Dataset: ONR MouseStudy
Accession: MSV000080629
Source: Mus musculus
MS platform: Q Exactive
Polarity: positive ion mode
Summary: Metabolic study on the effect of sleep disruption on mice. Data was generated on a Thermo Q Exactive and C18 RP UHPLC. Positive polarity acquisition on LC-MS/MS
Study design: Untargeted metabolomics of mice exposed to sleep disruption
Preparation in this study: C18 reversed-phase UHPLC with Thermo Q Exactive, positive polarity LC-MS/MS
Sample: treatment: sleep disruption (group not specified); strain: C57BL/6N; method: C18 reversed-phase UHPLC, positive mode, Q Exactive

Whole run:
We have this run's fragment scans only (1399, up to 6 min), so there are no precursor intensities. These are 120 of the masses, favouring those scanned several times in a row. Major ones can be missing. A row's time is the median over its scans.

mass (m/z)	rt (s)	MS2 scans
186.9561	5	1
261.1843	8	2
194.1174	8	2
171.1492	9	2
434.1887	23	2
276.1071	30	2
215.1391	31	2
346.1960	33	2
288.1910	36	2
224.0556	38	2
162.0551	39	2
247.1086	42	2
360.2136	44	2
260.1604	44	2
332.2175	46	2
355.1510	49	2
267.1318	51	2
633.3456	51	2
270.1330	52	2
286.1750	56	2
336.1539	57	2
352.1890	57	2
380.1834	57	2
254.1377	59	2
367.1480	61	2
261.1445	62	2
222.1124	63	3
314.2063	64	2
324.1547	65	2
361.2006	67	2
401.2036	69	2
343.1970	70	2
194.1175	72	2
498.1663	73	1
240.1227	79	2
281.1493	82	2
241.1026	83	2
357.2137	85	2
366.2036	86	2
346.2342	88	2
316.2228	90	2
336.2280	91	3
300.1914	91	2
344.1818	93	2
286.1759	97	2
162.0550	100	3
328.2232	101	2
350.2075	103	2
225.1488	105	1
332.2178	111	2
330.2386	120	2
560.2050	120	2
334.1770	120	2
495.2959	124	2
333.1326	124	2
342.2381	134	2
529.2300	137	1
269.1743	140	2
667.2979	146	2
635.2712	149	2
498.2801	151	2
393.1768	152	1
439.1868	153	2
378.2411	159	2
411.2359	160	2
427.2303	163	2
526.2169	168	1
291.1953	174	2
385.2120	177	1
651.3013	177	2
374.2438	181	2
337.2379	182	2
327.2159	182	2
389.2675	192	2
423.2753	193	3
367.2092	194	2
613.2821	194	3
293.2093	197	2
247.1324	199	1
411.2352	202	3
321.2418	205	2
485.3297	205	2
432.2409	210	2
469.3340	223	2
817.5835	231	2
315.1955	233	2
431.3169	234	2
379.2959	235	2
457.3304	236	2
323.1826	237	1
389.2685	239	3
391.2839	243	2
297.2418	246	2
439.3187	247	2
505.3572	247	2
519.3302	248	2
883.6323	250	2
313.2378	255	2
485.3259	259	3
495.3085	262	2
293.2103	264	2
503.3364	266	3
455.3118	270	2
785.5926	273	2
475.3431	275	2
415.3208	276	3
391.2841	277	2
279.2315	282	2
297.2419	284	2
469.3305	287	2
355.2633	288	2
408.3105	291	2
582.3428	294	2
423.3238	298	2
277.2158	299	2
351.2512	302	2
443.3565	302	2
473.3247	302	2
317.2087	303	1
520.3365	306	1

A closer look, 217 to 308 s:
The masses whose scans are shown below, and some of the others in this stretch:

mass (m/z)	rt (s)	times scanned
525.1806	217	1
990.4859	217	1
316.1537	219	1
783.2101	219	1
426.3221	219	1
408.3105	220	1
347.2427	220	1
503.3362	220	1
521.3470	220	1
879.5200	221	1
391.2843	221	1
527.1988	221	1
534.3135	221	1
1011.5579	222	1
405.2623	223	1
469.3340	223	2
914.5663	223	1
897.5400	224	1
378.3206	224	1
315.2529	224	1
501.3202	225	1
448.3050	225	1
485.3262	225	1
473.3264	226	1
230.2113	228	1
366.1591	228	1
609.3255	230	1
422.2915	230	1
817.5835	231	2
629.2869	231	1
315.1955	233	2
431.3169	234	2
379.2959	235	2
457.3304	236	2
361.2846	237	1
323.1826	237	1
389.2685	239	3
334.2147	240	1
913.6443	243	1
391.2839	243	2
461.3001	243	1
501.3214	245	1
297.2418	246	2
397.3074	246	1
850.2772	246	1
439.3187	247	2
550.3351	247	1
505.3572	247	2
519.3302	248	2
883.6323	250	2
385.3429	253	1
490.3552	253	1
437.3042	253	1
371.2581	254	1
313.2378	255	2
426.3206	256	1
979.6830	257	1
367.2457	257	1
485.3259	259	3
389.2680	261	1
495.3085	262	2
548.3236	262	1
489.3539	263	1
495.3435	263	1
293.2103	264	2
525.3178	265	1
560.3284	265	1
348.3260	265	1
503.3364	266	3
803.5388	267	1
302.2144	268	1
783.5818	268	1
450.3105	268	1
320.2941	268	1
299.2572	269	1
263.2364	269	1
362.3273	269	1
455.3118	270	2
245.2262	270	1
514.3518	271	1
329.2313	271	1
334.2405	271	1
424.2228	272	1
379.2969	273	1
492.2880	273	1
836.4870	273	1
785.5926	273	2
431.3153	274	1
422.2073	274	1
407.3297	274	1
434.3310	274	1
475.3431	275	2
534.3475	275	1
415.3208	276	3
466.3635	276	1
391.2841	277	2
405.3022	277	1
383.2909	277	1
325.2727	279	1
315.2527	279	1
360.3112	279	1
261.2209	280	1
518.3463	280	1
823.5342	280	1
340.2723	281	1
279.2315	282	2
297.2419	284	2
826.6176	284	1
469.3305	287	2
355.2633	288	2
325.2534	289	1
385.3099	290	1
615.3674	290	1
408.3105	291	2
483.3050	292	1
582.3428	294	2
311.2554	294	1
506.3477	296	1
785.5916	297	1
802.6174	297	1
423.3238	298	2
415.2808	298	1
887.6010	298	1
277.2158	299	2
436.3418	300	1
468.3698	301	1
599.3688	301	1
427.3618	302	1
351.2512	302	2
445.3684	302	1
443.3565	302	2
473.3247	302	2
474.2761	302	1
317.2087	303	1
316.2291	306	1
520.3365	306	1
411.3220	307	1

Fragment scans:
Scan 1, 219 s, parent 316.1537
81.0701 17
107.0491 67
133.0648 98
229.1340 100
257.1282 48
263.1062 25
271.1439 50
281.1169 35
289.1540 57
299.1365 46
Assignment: Ion formula C18H22NO4+; adduct and structure open. Some main peaks are unassigned, so the spectrum may be mixed.

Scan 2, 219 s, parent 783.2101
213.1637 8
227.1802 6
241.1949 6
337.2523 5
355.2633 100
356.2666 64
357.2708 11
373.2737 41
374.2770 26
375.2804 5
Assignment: Best ion formula, uncertain: C36H40NaO18+. This scan alone may not settle the call.

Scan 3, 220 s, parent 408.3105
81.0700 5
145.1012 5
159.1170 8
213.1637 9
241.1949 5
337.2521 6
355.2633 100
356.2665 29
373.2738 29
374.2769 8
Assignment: Tentatively 7alpha-hydroxy-3-oxo-5beta-cholan-24-oate, CC(CCC(=O)O)C1CCC2C3C(O)CC4CC(=O)CCC4(C)C3CCC12C or a related isomer (C24H38O4, [M+NH4]+). Class: Steroids and steroid derivatives.
Peak assignments:
  m/z 81.0700 C6H9+
  m/z 145.1012 C11H13+
  m/z 159.1170 C12H15+
  m/z 213.1637 C16H21+
  m/z 337.2521 C24H33O+
  m/z 355.2633 C24H35O2+ (2 H2O + NH3 lost)
  m/z 373.2738 C24H37O3+ (H2O + NH3 lost)

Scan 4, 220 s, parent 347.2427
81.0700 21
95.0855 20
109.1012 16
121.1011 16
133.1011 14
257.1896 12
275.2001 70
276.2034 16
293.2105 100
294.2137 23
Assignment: Ion C18H35O6+, likely [M+H]+ of C18H34O6; structure open. Class: Fatty Acyls.
Peak assignments:
  m/z 81.0700 C6H9+
  m/z 95.0855 C7H11+
  m/z 109.1012 C8H13+
  m/z 257.1896 C18H25O+
  m/z 275.2001 C18H27O2+
  m/z 293.2105 C18H29O3+ (3 H2O lost)

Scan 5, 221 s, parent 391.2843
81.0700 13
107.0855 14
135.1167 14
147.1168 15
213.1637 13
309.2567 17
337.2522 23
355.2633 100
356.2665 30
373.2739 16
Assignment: Comes out with scan 3, and the two masses fit one molecule, C24H38O4, as [M+NH4]+ there and [M+H]+ here. Going by this scan only: [M+H]+ of C24H38O4; probably 12-Ketolithocholic acid, CC(CCC(=O)O)C1CCC2C3CCC4CC(O)CCC4(C)C3CC(=O)C12C or a near isomer. Class: Steroids and steroid derivatives.
Ranked candidates for C24H38O4 [M+H]+:
  12-Ketolithocholic acid, CC(CCC(=O)O)C1CCC2C3CCC4CC(O)CCC4(C)C3CC(=O)C12C: 0.29
  CC(CCC(=O)O)C1CCC2C3CCC4CCCCC4(C)C3C(=O)C(O)C12C: 0.07
  3beta-Hydroxy-11-oxo-5beta-cholan-24-oic Acid, CC(CCC(=O)O)C1CCC2C3CCC4CC(O)CCC4(C)C3C(=O)CC12C: 0.04
  3a,7k-chenodeoxy-cholic-acid, CC(CCC(=O)O)C1CCC2C3C(=O)CC4CC(O)CCC4(C)C3CCC12C: 0.04
  7beta-Hydroxy-12-oxo-5beta-cholan-24-oic Acid, CC(CCC(=O)O)C1CCC2C3C(O)CC4CCCCC4(C)C3CC(=O)C12C: 0.04
  something else: 0.52
Peak assignments:
  m/z 81.0700 C6H9+
  m/z 107.0855 C8H11+
  m/z 135.1167 C10H15+
  m/z 147.1168 C11H15+
  m/z 213.1637 C16H21+
  m/z 309.2567 C23H33+
  m/z 337.2522 C24H33O+ (3 H2O lost)
  m/z 355.2633 C24H35O2+ (2 H2O lost)
  m/z 373.2739 C24H37O3+ (H2O lost)

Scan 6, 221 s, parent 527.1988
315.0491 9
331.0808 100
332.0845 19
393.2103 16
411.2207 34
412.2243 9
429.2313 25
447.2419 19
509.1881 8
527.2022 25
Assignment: Candidate ion formulas, none certain: C23H35N4O6S2+ 0.10. Losses from the precursor: SO3 to 447.2419.

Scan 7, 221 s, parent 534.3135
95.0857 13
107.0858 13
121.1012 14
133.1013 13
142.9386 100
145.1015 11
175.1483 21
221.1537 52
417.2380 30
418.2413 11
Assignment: Small ions: 145.1015 C11H13+, 107.0858 C8H11+, 95.0857 C7H11+.

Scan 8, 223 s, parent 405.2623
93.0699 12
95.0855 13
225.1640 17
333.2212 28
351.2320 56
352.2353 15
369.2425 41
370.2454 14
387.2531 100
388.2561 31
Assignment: Ion C24H37O5+, likely [M+H]+ of C24H36O5; structure open. Class: Steroids and steroid derivatives.
Ranked candidates for C24H36O5 [M+H]+:
  7beta-hydroxy-3,12-dioxo-5beta-cholan-24-oate, CC(CCC(=O)O)C1CCC2C3C(O)CC4CC(=O)CCC4(C)C3CC(=O)C12C: 0.19
  3alpha-Hydroxy-1,7-dioxo-5beta-cholan-24-oic Acid, CC(CCC(=O)O)C1CCC2C3C(=O)CC4CC(O)CC(=O)C4(C)C3CCC12C: 0.05
  6,7-diketolithocholic acid, CC(CCC(=O)O)C1CCC2C3C(=O)C(=O)C4CC(O)CCC4(C)C3CCC12C: 0.05
  2beta,3beta-Dihydroxy-6-oxo-5alpha-chol-7-en-24-oic acid, CC(CCC(=O)O)C1CCC2C3=CC(=O)C4CC(O)C(O)CC4(C)C3CCC21C: 0.03
  something else: 0.68
Peak assignments:
  m/z 93.0699 C7H9+
  m/z 95.0855 C7H11+
  m/z 225.1640 C17H21+
  m/z 333.2212 C24H29O+
  m/z 351.2320 C24H31O2+ (3 H2O lost)
  m/z 369.2425 C24H33O3+ (2 H2O lost)
  m/z 387.2531 C24H35O4+ (H2O lost)

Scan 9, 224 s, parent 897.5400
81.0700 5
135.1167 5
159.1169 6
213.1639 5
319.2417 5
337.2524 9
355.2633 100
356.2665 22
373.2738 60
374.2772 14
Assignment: Best ion formula, uncertain: C48H78N2NaO12+. Another ion of the same compound would help confirm this.
Peak assignments:
  m/z 81.0700 C6H9+
  m/z 135.1167 C10H15+
  m/z 159.1169 C12H15+
  m/z 213.1639 C16H21+
  m/z 319.2417 C24H31+
  m/z 337.2524 C24H33O+
  m/z 355.2633 C24H35O2+
  m/z 373.2738 C24H37O3+

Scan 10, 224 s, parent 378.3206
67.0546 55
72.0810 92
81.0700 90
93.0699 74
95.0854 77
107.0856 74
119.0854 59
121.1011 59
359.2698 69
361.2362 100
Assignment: Small ions: 119.0854 C9H11+, 107.0856 C8H11+, 95.0854 C7H11+, 93.0699 C7H9+, 81.0700 C6H9+, 72.0810 C4H10N+, 67.0546 C5H7+.

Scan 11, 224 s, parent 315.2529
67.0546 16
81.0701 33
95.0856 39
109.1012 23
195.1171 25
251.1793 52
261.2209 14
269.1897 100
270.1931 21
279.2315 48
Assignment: Ion formula C18H35O4+; adduct and structure open.

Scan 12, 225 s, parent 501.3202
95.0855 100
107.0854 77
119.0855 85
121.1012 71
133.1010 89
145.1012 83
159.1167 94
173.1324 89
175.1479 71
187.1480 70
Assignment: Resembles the [M+H]+ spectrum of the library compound (CC1(C(=O)O)CCC2(C)CCC3(C)C(=C2C1)CC(=O)C1C2(C)CCC(=O)C(C)(C)C2CCC13C, m/z 469.3312); the precursor differs by +O2. Likely C30H44O6, observed as [M+H]+. The scaffold is a hypothesis.
Peak assignments:
  m/z 95.0855 C7H11+
  m/z 107.0854 C8H11+
  m/z 119.0855 C9H11+
  m/z 145.1012 C11H13+
  m/z 159.1167 C12H15+
  m/z 173.1324 C13H17+
  m/z 175.1479 C13H19+
  m/z 187.1480 C14H19+

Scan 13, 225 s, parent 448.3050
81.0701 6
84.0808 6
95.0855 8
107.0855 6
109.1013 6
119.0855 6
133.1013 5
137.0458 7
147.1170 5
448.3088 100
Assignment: Small ions: 147.1170 C11H15+, 137.0458 C5H5N4O+, 119.0855 C9H11+, 109.1013 C8H13+, 107.0855 C8H11+, 95.0855 C7H11+, 84.0808 C5H10N+, 81.0701 C6H9+. Often a marker: 84.0808 (lysine or pipecolate immonium); isomers are possible.

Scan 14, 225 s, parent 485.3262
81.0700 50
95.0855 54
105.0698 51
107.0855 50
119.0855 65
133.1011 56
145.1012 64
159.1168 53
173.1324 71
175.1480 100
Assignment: Small ions: 173.1324 C13H17+, 159.1168 C12H15+, 145.1012 C11H13+, 119.0855 C9H11+, 107.0855 C8H11+, 105.0698 C8H9+, 95.0855 C7H11+, 81.0700 C6H9+.

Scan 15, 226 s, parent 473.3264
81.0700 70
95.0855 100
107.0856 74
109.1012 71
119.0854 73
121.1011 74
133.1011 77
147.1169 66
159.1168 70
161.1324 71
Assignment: Ion formula C29H45O5+; adduct and structure open. This scan alone may not settle the call.
Peak assignments:
  m/z 81.0700 C6H9+
  m/z 95.0855 C7H11+
  m/z 107.0856 C8H11+
  m/z 109.1012 C8H13+
  m/z 119.0854 C9H11+
  m/z 147.1169 C11H15+
  m/z 159.1168 C12H15+
  m/z 161.1324 C12H17+

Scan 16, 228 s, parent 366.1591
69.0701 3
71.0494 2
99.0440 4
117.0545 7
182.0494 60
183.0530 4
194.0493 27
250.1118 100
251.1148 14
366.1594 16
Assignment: Ion C16H24N5O3S+, likely [M+H]+ of C16H23N5O3S; structure open. Class: Purine nucleosides.
Ranked candidates for C16H23N5O3S [M+H]+:
  CSc1nc(NCC=C(C)C)c2ncn(C3CC(O)C(CO)O3)c2n1 (in silico): 0.19
  something else: 0.81
Peak assignments:
  m/z 117.0545 C5H9O3+
  m/z 182.0494 C6H8N5S+
  m/z 194.0493 C7H8N5S+
  m/z 250.1118 C11H16N5S+
  m/z 366.1594 precursor

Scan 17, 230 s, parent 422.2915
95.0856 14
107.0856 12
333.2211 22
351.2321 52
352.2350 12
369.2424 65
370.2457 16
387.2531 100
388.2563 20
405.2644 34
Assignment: Ion formula C24H40NO5+; adduct and structure open. Class: Steroids and steroid derivatives.
Peak assignments:
  m/z 95.0856 C7H11+
  m/z 107.0856 C8H11+
  m/z 333.2211 C24H29O+
  m/z 351.2321 C24H31O2+
  m/z 369.2424 C24H33O3+ (2 H2O + NH3 lost)
  m/z 387.2531 C24H35O4+ (H2O + NH3 lost)
  m/z 405.2644 C24H37O5+ (NH3 lost)

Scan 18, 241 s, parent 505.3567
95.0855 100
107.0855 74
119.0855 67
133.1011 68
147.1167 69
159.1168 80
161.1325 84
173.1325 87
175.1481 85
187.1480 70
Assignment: Formula C33H45FN2O ([M+H]+), rings plus double bonds: 12. No structure assigned.
Peak assignments:
  m/z 95.0855 C7H11+
  m/z 107.0855 C8H11+
  m/z 119.0855 C9H11+
  m/z 147.1167 C11H15+
  m/z 159.1168 C12H15+
  m/z 161.1325 C12H17+
  m/z 173.1325 C13H17+
  m/z 175.1481 C13H19+
  m/z 187.1480 C14H19+

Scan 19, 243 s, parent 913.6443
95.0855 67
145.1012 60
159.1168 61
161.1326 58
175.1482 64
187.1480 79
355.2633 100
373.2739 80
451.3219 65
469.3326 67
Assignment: Small ions: 161.1326 C12H17+, 159.1168 C12H15+, 145.1012 C11H13+, 95.0855 C7H11+.

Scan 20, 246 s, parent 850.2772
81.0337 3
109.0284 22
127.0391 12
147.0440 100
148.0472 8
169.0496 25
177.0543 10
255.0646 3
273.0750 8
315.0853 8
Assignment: Ion C39H48NO20+, likely [M+NH4]+ of C39H44O20; structure open. Class: Carboxylic acids and derivatives.
Ranked candidates for C39H44O20 [M+NH4]+:
  COc1cc(C=CC(=O)OCC2OC(COC(C)=O)(OC3OC(COC(C)=O)C(OC(C)=O)C(O)C3OC(C)=O)C(OC(=O)C=Cc3ccc(O)cc3)C2O)ccc1O (in silico): 0.07
  COc1cc(C=CC(=O)OC2C(O)C(COC(=O)C=Cc3ccc(O)cc3)OC2(COC(C)=O)OC2OC(COC(C)=O)C(OC(C)=O)C(O)C2OC(C)=O)ccc1O (in silico): 0.05
  something else: 0.88
Peak assignments:
  m/z 109.0284 C6H5O2+
  m/z 127.0391 C6H7O3+
  m/z 147.0440 C9H7O2+
  m/z 169.0496 C8H9O4+
  m/z 177.0543 C10H9O3+
  m/z 273.0750 C15H13O5+
  m/z 315.0853 C17H15O6+

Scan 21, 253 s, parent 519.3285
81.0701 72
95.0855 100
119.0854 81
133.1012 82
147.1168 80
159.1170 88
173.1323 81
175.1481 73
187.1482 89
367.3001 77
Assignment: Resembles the [M+H]+ spectrum of a known compound (CC1CCC2(C(=O)O)CCC3(C)C(=CCC4C5(C)C(O)C(O)C(O)C(C)(C)C5CCC43C)C2C1(C)O, m/z 505.3524); the precursor differs by +O -H2. So [M+H]+ of C30H46O7. The link is tentative.
Peak assignments:
  m/z 95.0855 C7H11+
  m/z 119.0854 C9H11+
  m/z 147.1168 C11H15+
  m/z 159.1170 C12H15+
  m/z 173.1323 C13H17+
  m/z 175.1481 C13H19+
  m/z 187.1482 C14H19+

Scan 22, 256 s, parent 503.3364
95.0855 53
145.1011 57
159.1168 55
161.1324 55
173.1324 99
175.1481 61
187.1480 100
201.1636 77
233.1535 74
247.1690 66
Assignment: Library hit: ilexgeninA; C30H46O6; [M+H]+; CC1CCC2(C(=O)O)CCC3(C)C(=CCC4C5(C)CCC(O)C(C)(C(=O)O)C5CCC43C)C2C1(C)O. Class: Prenol lipids.
Peak assignments:
  m/z 95.0855 C7H11+
  m/z 145.1011 C11H13+
  m/z 159.1168 C12H15+
  m/z 161.1324 C12H17+
  m/z 173.1324 C13H17+
  m/z 175.1481 C13H19+
  m/z 187.1480 C14H19+
  m/z 201.1636 C15H21+
  m/z 247.1690 C16H23O2+

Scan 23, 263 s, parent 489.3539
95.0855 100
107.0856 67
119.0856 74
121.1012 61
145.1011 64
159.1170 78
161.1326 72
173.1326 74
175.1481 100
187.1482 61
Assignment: Ion C30H49O5+, likely [M+H]+ of C30H48O5; structure open.
Peak assignments:
  m/z 95.0855 C7H11+
  m/z 107.0856 C8H11+
  m/z 119.0856 C9H11+
  m/z 145.1011 C11H13+
  m/z 159.1170 C12H15+
  m/z 161.1326 C12H17+
  m/z 173.1326 C13H17+
  m/z 175.1481 C13H19+
  m/z 187.1482 C14H19+

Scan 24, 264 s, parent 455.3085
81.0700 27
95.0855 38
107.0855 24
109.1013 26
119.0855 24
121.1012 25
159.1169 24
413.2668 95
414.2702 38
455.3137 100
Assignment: Small ions: 159.1169 C12H15+, 119.0855 C9H11+, 109.1013 C8H13+, 107.0855 C8H11+, 95.0855 C7H11+, 81.0700 C6H9+.

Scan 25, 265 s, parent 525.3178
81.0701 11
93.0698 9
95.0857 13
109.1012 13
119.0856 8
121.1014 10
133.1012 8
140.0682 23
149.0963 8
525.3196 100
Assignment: Comes out with scan 22, and together they fit one molecule, C30H46O6, as [M+H]+ there and [M+Na]+ here. Going by this scan only: Small ions: 149.0963 C10H13O+, 119.0856 C9H11+, 109.1012 C8H13+, 95.0857 C7H11+, 93.0698 C7H9+, 81.0701 C6H9+.

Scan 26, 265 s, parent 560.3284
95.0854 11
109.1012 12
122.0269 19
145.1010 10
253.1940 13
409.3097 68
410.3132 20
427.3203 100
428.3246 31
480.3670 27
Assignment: Best ion formula, uncertain: C28H50NO8S+.

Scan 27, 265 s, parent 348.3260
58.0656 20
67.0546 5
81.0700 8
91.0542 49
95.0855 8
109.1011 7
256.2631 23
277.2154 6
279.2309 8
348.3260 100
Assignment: Ion C23H42NO+, likely [M]+ of C23H42NO; structure open.
Ranked candidates for C23H42NO [M]+:
  C[N+](C)(CCCCCCCCCCCCCCO)Cc1ccccc1 (in silico): 0.20
  something else: 0.80
Peak assignments:
  m/z 58.0656 C3H8N+
  m/z 67.0546 C5H7+
  m/z 81.0700 C6H9+
  m/z 91.0542 C7H7+
  m/z 95.0855 C7H11+
  m/z 109.1011 C8H13+
  m/z 256.2631 C16H34NO+ (C7H8 lost)
  m/z 348.3260 precursor

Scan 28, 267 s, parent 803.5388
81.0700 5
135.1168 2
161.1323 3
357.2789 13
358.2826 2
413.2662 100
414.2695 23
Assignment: Best ion formula, uncertain: C48H76NaO8+. This scan alone may not settle the call.
Peak assignments:
  m/z 81.0700 C6H9+
  m/z 357.2789 C24H37O2+
  m/z 413.2662 C24H38NaO4+

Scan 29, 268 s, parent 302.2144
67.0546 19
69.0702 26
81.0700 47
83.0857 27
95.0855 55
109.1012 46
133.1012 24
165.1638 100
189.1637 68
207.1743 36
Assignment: Best ion formula, uncertain: C16H32NO2S+.
Peak assignments:
  m/z 67.0546 C5H7+
  m/z 69.0702 C5H9+
  m/z 81.0700 C6H9+
  m/z 83.0857 C6H11+
  m/z 95.0855 C7H11+
  m/z 109.1012 C8H13+
  m/z 165.1638 C12H21+
  m/z 189.1637 C14H21+
  m/z 207.1743 C14H23O+

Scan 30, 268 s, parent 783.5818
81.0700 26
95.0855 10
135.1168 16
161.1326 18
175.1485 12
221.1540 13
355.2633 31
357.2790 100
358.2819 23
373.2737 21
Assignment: Best ion formula, uncertain: C48H79O8+.
Ranked candidates for C48H78O8 [M+H]+:
  CC(CCC(=O)O)C1CCC2C3C(O)CC4CC(OC(=O)CCC(C)C5CCC6C7C(O)CC8CC(O)CCC8(C)C7CC(O)C56C)CCC4(C)C3CCC12C: 0.08
  CC(CCC(=O)OC1CCC2(C)C(C1)CC(O)C1C2CC(O)C2(C)C(C(C)CCC(=O)O)CCC12)C1CCC2C3CCC4CC(O)CCC4(C)C3CC(O)C12C: 0.03
  something else: 0.89
Peak assignments:
  m/z 81.0700 C6H9+
  m/z 95.0855 C7H11+
  m/z 135.1168 C10H15+
  m/z 161.1326 C12H17+
  m/z 175.1485 C13H19+
  m/z 221.1540 C14H21O2+
  m/z 355.2633 C24H35O2+
  m/z 357.2790 C24H37O2+
  m/z 373.2737 C24H37O3+

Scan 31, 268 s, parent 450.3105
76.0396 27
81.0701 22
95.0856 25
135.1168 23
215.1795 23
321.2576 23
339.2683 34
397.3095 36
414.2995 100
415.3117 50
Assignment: Small ions: 135.1168 C10H15+, 95.0856 C7H11+, 81.0701 C6H9+, 76.0396 C2H6NO2+.

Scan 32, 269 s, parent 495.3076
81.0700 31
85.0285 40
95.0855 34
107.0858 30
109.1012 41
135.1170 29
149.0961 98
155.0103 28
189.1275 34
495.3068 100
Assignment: Candidate ion formulas, none certain: C26H43N2O7+ 0.11. Small ions: 149.0961 C10H13O+, 135.1170 C10H15+, 109.1012 C8H13+, 107.0858 C8H11+, 95.0855 C7H11+, 85.0285 C4H5O2+, 81.0700 C6H9+.

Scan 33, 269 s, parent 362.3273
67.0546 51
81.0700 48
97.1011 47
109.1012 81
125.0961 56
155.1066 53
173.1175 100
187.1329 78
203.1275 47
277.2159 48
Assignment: Candidate ion formulas, none certain: C20H44NO4+ 0.37. Small ions: 125.0961 C8H13O+, 109.1012 C8H13+, 97.1011 C7H13+, 81.0700 C6H9+, 67.0546 C5H7+.

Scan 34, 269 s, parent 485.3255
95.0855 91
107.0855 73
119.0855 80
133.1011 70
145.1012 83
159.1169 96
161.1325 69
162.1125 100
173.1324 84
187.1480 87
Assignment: Ion formula C30H45O5+; adduct and structure open.
Peak assignments:
  m/z 95.0855 C7H11+
  m/z 107.0855 C8H11+
  m/z 119.0855 C9H11+
  m/z 145.1012 C11H13+
  m/z 159.1169 C12H15+
  m/z 161.1325 C12H17+
  m/z 173.1324 C13H17+
  m/z 187.1480 C14H19+

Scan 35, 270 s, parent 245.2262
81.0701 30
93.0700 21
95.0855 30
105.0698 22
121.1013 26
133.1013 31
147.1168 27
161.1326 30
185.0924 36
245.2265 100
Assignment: Ion formula C18H29+; adduct and structure open.
Ranked candidates for C18H30O [M+H-H2O]+:
  octadeca-7,9,12,15-tetraen-6-ol, CCC=CCC=CCC=CC=CC(O)CCCCC: 0.44
  octadeca-3,6,10,12-tetraen-9-ol, CCC=CCC=CCC(O)C=CC=CCCCCC: 0.06
  octadeca-4,6,9,12-tetraen-3-ol, CCCCCC=CCC=CCC=CC=CC(O)CC: 0.04
  something else: 0.46
Peak assignments:
  m/z 81.0701 C6H9+
  m/z 93.0700 C7H9+
  m/z 95.0855 C7H11+
  m/z 105.0698 C8H9+
  m/z 147.1168 C11H15+ (C7H14 lost)
  m/z 161.1326 C12H17+ (C6H12 lost)
  m/z 245.2265 precursor

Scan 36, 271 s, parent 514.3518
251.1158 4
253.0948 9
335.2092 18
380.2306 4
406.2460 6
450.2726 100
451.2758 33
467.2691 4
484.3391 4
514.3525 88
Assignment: Best ion formula, uncertain: C31H48NO5+. This scan alone may not settle the call.

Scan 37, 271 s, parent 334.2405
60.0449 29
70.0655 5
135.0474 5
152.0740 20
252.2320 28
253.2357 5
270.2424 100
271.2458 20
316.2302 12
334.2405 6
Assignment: Ion C17H36NO3S+, likely [M+H]+ of C17H35NO3S; structure open.
Ranked candidates for C17H35NO3S [M+H]+:
  CCCCCCCCCCCC(=O)NC(CO)CCS(C)=O (in silico): 0.19
  something else: 0.81
Peak assignments:
  m/z 60.0449 C2H6NO+
  m/z 70.0655 C4H8N+
  m/z 135.0474 C5H11O2S+
  m/z 152.0740 C5H14NO2S+
  m/z 252.2320 C16H30NO+
  m/z 270.2424 C16H32NO2+ (CH4OS lost)
  m/z 316.2302 C17H34NO2S+ (H2O lost)
  m/z 334.2405 precursor

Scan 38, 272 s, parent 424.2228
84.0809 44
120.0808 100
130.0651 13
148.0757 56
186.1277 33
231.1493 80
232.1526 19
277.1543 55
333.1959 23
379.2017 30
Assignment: Ion C24H30N3O4+, likely [M+H]+ of C24H29N3O4; structure open. Class: Carboxylic acids and derivatives.
Peak assignments:
  m/z 84.0809 C5H10N+
  m/z 120.0808 C8H10N+
  m/z 130.0651 C9H8N+
  m/z 148.0757 C9H10NO+
  m/z 186.1277 C13H16N+
  m/z 231.1493 C14H19N2O+
  m/z 277.1543 C15H21N2O3+
  m/z 333.1959 C22H25N2O+ (C2H5NO3 lost)
  m/z 379.2017 C23H27N2O3+ (CH3NO lost)

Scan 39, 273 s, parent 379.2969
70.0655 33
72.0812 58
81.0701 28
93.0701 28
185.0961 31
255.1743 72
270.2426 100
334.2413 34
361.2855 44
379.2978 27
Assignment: Ion C22H39N2O3+, likely [M+H]+ of C22H38N2O3; structure open.
Peak assignments:
  m/z 70.0655 C4H8N+
  m/z 72.0812 C4H10N+
  m/z 81.0701 C6H9+
  m/z 93.0701 C7H9+
  m/z 185.0961 C13H13O+
  m/z 270.2426 C16H32NO2+
  m/z 361.2855 C22H37N2O2+ (H2O lost)
  m/z 379.2978 precursor

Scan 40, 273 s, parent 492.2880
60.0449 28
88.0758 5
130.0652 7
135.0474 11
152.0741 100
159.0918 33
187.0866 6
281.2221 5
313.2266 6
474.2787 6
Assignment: Best ion formula, uncertain: C26H42N3O4S+.
Ranked candidates for C26H41N3O4S [M+H]+:
  CCCCCCCCCC(=O)NC(Cc1c[nH]c2ccccc12)C(=O)NC(CO)CCS(C)=O (in silico): 0.17
  something else: 0.83
Peak assignments:
  m/z 60.0449 C2H6NO+
  m/z 88.0758 C4H10NO+
  m/z 130.0652 C9H8N+
  m/z 135.0474 C5H11O2S+
  m/z 152.0741 C5H14NO2S+
  m/z 159.0918 C10H11N2+
  m/z 187.0866 C11H11N2O+
  m/z 281.2221 C16H29N2O2+
  m/z 313.2266 C20H29N2O+
  m/z 474.2787 C26H40N3O3S+ (H2O lost)

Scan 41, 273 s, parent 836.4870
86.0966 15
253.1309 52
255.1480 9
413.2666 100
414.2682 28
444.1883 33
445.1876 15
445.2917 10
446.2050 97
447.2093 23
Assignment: Small ions: 86.0966 C5H12N+. Often a marker: 86.0966 (leucine or isoleucine immonium); isomers are possible.

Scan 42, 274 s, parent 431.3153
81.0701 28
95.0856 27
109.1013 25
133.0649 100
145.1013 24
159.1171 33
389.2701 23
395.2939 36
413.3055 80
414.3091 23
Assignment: Tentatively CC(CCC(=O)OCCCO)C1CCC2C3C(O)C(O)C4CC(O)CCC4(C)C3CCC12C or a related isomer (C27H46O6, [M+H-2H2O]+). Class: Steroids and steroid derivatives.
Ranked candidates for C27H46O6 [M+H-2H2O]+:
  CC(CCC(=O)OCCCO)C1CCC2C3C(O)C(O)C4CC(O)CCC4(C)C3CCC12C: 0.13
  something else: 0.87
Peak assignments:
  m/z 81.0701 C6H9+
  m/z 95.0856 C7H11+
  m/z 109.1013 C8H13+
  m/z 133.0649 C9H9O+
  m/z 145.1013 C11H13+
  m/z 159.1171 C12H15+
  m/z 389.2701 C24H37O4+ (C3H6 lost)
  m/z 395.2939 C27H39O2+ (2 H2O lost)
  m/z 413.3055 C27H41O3+ (H2O lost)

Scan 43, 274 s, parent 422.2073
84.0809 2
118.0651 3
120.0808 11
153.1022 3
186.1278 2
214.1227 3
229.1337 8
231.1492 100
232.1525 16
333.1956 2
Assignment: Best ion formula, uncertain: C24H28N3O4+.
Peak assignments:
  m/z 120.0808 C8H10N+
  m/z 229.1337 C14H17N2O+
  m/z 231.1492 C14H19N2O+

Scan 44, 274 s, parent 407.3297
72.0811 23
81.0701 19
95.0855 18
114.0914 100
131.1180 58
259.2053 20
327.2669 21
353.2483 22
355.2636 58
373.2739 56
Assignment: Best ion formula, uncertain: C29H43O+. Another ion of the same compound would help confirm this. Some main peaks are unassigned, so the spectrum may be mixed.

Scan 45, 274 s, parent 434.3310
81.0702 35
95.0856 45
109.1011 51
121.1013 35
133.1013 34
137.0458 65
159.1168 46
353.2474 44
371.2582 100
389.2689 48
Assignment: Small ions: 159.1168 C12H15+, 137.0458 C5H5N4O+, 109.1011 C8H13+, 95.0856 C7H11+, 81.0702 C6H9+.

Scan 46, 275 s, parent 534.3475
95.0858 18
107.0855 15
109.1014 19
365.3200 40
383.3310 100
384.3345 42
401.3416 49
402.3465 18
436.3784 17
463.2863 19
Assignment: Best ion formula, uncertain: C27H52NO7S+.

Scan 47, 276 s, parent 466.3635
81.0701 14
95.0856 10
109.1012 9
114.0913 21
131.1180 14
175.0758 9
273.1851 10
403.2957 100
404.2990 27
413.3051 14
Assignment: Candidate ion formulas, none certain: C26H48N3O4+ 0.26. Small ions: 131.1180 C6H15N2O+, 114.0913 C6H12NO+, 109.1012 C8H13+, 95.0856 C7H11+, 81.0701 C6H9+.

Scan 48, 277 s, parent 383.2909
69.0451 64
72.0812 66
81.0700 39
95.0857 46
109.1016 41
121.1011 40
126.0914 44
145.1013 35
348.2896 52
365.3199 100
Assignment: Small ions: 145.1013 C11H13+, 126.0914 C7H12NO+, 109.1016 C8H13+, 95.0857 C7H11+, 81.0700 C6H9+, 72.0812 C4H10N+, 69.0451 C3H5N2+.

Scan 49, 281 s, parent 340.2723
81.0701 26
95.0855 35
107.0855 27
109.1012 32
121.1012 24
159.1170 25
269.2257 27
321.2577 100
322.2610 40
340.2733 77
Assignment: Small ions: 159.1170 C12H15+, 109.1012 C8H13+, 107.0855 C8H11+, 95.0855 C7H11+, 81.0701 C6H9+.

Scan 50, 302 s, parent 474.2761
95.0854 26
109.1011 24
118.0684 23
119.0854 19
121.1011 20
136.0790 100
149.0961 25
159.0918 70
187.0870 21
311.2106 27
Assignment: Candidate ion formulas, none certain: C26H40N3O3S+ 0.10. Small ions: 159.0918 C10H11N2+, 149.0961 C10H13O+, 119.0854 C9H11+, 109.1011 C8H13+, 95.0854 C7H11+. Often a marker: 159.0918 (tryptophan immonium); isomers are possible.

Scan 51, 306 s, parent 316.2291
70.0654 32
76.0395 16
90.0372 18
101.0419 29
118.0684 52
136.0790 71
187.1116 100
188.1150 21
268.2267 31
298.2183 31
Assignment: Losses from the precursor: H2O to 298.2183, CH4S to 268.2267. Small ions: 76.0395 C2H6NO2+, 70.0654 C4H8N+. Often a marker: 70.0654 (proline immonium); isomers are possible.

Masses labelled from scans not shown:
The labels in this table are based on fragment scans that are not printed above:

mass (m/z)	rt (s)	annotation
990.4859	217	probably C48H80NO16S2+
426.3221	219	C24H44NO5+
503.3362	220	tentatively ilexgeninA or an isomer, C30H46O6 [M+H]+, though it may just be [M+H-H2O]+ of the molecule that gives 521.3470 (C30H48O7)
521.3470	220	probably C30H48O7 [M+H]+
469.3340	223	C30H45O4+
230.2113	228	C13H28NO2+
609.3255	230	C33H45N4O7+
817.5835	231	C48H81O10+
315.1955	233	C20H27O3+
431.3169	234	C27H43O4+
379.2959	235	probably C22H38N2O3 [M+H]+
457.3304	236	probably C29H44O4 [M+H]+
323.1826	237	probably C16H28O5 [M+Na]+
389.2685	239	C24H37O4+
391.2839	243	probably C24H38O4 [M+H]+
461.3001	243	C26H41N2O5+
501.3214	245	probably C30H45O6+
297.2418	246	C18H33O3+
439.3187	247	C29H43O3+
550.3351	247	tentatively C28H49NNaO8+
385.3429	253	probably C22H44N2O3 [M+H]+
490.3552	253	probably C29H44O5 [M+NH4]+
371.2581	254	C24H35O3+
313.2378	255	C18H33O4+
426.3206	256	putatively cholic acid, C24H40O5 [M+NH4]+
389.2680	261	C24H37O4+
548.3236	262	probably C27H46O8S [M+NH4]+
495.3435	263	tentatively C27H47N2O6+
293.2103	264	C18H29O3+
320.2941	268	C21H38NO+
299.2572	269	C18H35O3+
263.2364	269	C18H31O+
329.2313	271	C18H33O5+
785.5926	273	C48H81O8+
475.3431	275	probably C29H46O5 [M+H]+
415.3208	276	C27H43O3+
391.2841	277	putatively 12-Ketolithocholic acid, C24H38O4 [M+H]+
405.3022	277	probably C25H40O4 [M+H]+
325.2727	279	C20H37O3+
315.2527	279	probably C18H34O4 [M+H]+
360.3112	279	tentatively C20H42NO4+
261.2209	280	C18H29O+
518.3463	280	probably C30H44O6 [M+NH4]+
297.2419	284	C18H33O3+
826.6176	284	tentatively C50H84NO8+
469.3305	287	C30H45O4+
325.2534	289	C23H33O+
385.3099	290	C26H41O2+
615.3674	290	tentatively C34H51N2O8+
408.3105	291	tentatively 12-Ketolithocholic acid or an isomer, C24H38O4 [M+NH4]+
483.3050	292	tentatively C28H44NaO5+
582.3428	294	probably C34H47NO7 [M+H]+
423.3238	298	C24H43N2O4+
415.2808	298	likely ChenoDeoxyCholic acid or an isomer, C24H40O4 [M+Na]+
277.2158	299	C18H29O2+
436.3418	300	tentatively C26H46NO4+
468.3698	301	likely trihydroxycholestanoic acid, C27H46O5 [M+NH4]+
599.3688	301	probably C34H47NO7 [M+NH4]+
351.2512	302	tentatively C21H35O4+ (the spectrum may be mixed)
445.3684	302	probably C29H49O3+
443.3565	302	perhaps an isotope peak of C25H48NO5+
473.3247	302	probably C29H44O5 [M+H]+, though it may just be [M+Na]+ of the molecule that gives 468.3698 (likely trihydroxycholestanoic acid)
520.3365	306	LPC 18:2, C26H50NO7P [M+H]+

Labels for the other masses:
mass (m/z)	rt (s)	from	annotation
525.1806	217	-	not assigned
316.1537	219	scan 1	probably C18H22NO4+ (the spectrum may be mixed)
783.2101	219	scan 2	tentatively C36H40NaO18+
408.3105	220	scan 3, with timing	tentatively 7alpha-hydroxy-3-oxo-5beta-cholan-24-oate or an isomer, C24H38O4 [M+NH4]+, though it may just be [M+NH4]+ of the molecule that gives 391.2843 (likely 12-Ketolithocholic acid or an isomer)
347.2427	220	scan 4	probably C18H34O6 [M+H]+
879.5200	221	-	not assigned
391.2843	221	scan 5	likely 12-Ketolithocholic acid or an isomer, C24H38O4 [M+H]+
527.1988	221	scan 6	not assigned
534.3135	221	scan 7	not assigned
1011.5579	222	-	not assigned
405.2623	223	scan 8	probably C24H36O5 [M+H]+
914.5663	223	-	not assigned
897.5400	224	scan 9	tentatively C48H78N2NaO12+
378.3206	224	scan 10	not assigned
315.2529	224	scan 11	probably C18H35O4+
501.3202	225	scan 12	probably C30H44O6 [M+H]+
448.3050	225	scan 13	not assigned
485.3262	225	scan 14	not assigned
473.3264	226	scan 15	probably C29H45O5+
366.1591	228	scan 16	probably C16H23N5O3S [M+H]+
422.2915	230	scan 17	C24H40NO5+
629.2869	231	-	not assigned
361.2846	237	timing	probably [M+H-H2O]+ of the molecule that gives 379.2959 (C22H38N2O3)
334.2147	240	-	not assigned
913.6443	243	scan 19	not assigned
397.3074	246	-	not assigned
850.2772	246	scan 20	probably C39H44O20 [M+NH4]+
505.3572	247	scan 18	probably C33H45FN2O [M+H]+
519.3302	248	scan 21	probably C30H46O7 [M+H]+
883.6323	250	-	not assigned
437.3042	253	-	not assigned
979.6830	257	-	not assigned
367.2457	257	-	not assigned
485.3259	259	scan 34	C30H45O5+
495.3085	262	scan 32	not assigned
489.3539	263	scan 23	probably C30H48O5 [M+H]+
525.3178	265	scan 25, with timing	probably [M+Na]+ of the molecule that gives 503.3364 (putatively ilexgeninA)
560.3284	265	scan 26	tentatively C28H50NO8S+
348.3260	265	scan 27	probably C23H42NO [M]+
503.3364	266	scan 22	putatively ilexgeninA, C30H46O6 [M+H]+
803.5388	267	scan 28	tentatively C48H76NaO8+
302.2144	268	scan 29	tentatively C16H32NO2S+
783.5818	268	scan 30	tentatively C48H79O8+
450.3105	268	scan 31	not assigned
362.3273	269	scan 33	not assigned
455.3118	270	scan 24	not assigned
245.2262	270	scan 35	C18H29+
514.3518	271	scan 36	tentatively C31H48NO5+
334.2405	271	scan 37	probably C17H35NO3S [M+H]+
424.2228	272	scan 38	probably C24H29N3O4 [M+H]+
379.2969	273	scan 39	probably C22H38N2O3 [M+H]+
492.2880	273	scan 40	tentatively C26H42N3O4S+
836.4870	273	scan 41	not assigned
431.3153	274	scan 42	tentatively CC(CCC(=O)OCCCO)C1CCC2C3C(O)C(O)C4CC(O)CCC4(C)C3CCC12C or an isomer, C27H46O6 [M+H-2H2O]+
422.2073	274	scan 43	tentatively C24H28N3O4+
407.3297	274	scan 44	tentatively C29H43O+ (the spectrum may be mixed)
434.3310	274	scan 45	not assigned
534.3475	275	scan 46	tentatively C27H52NO7S+
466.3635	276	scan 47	not assigned
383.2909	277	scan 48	not assigned
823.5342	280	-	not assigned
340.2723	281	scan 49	not assigned
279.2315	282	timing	probably [M+H-2H2O]+ of the molecule that gives 315.2527 (C18H34O4)
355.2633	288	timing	probably [M+H-2H2O]+ of the molecule that gives 408.3105 (tentatively 12-Ketolithocholic acid or an isomer)
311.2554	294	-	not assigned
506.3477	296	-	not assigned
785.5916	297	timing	probably [2M+H]+ of the molecule that gives 415.2808 (likely ChenoDeoxyCholic acid or an isomer)
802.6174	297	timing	probably [2M+NH4]+ of the molecule that gives 415.2808 (likely ChenoDeoxyCholic acid or an isomer)
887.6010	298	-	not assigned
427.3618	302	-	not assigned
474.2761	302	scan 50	not assigned
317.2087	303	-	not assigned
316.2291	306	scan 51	not assigned
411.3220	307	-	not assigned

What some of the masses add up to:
- At 235 s, 2 masses probably come from one molecule, C22H38N2O3: 379.2959 [M+H]+ and 361.2846 [M+H-H2O]+.
- At 266 s, 2 masses probably come from one molecule, putatively ilexgeninA (C30H46O6): 503.3364 [M+H]+ and 525.3178 [M+Na]+.
- At 279 s, 2 masses probably come from one molecule, C18H34O4: 315.2527 [M+H]+ and 279.2315 [M+H-2H2O]+.
- At 291 s, 2 masses probably come from one molecule, tentatively 12-Ketolithocholic acid or an isomer (C24H38O4): 408.3105 [M+NH4]+ and 355.2633 [M+H-2H2O]+.
- At 298 s, 3 masses probably come from one molecule, likely ChenoDeoxyCholic acid or an isomer (C24H40O4): 415.2808 [M+Na]+, 785.5916 [2M+H]+ and 802.6174 [2M+NH4]+.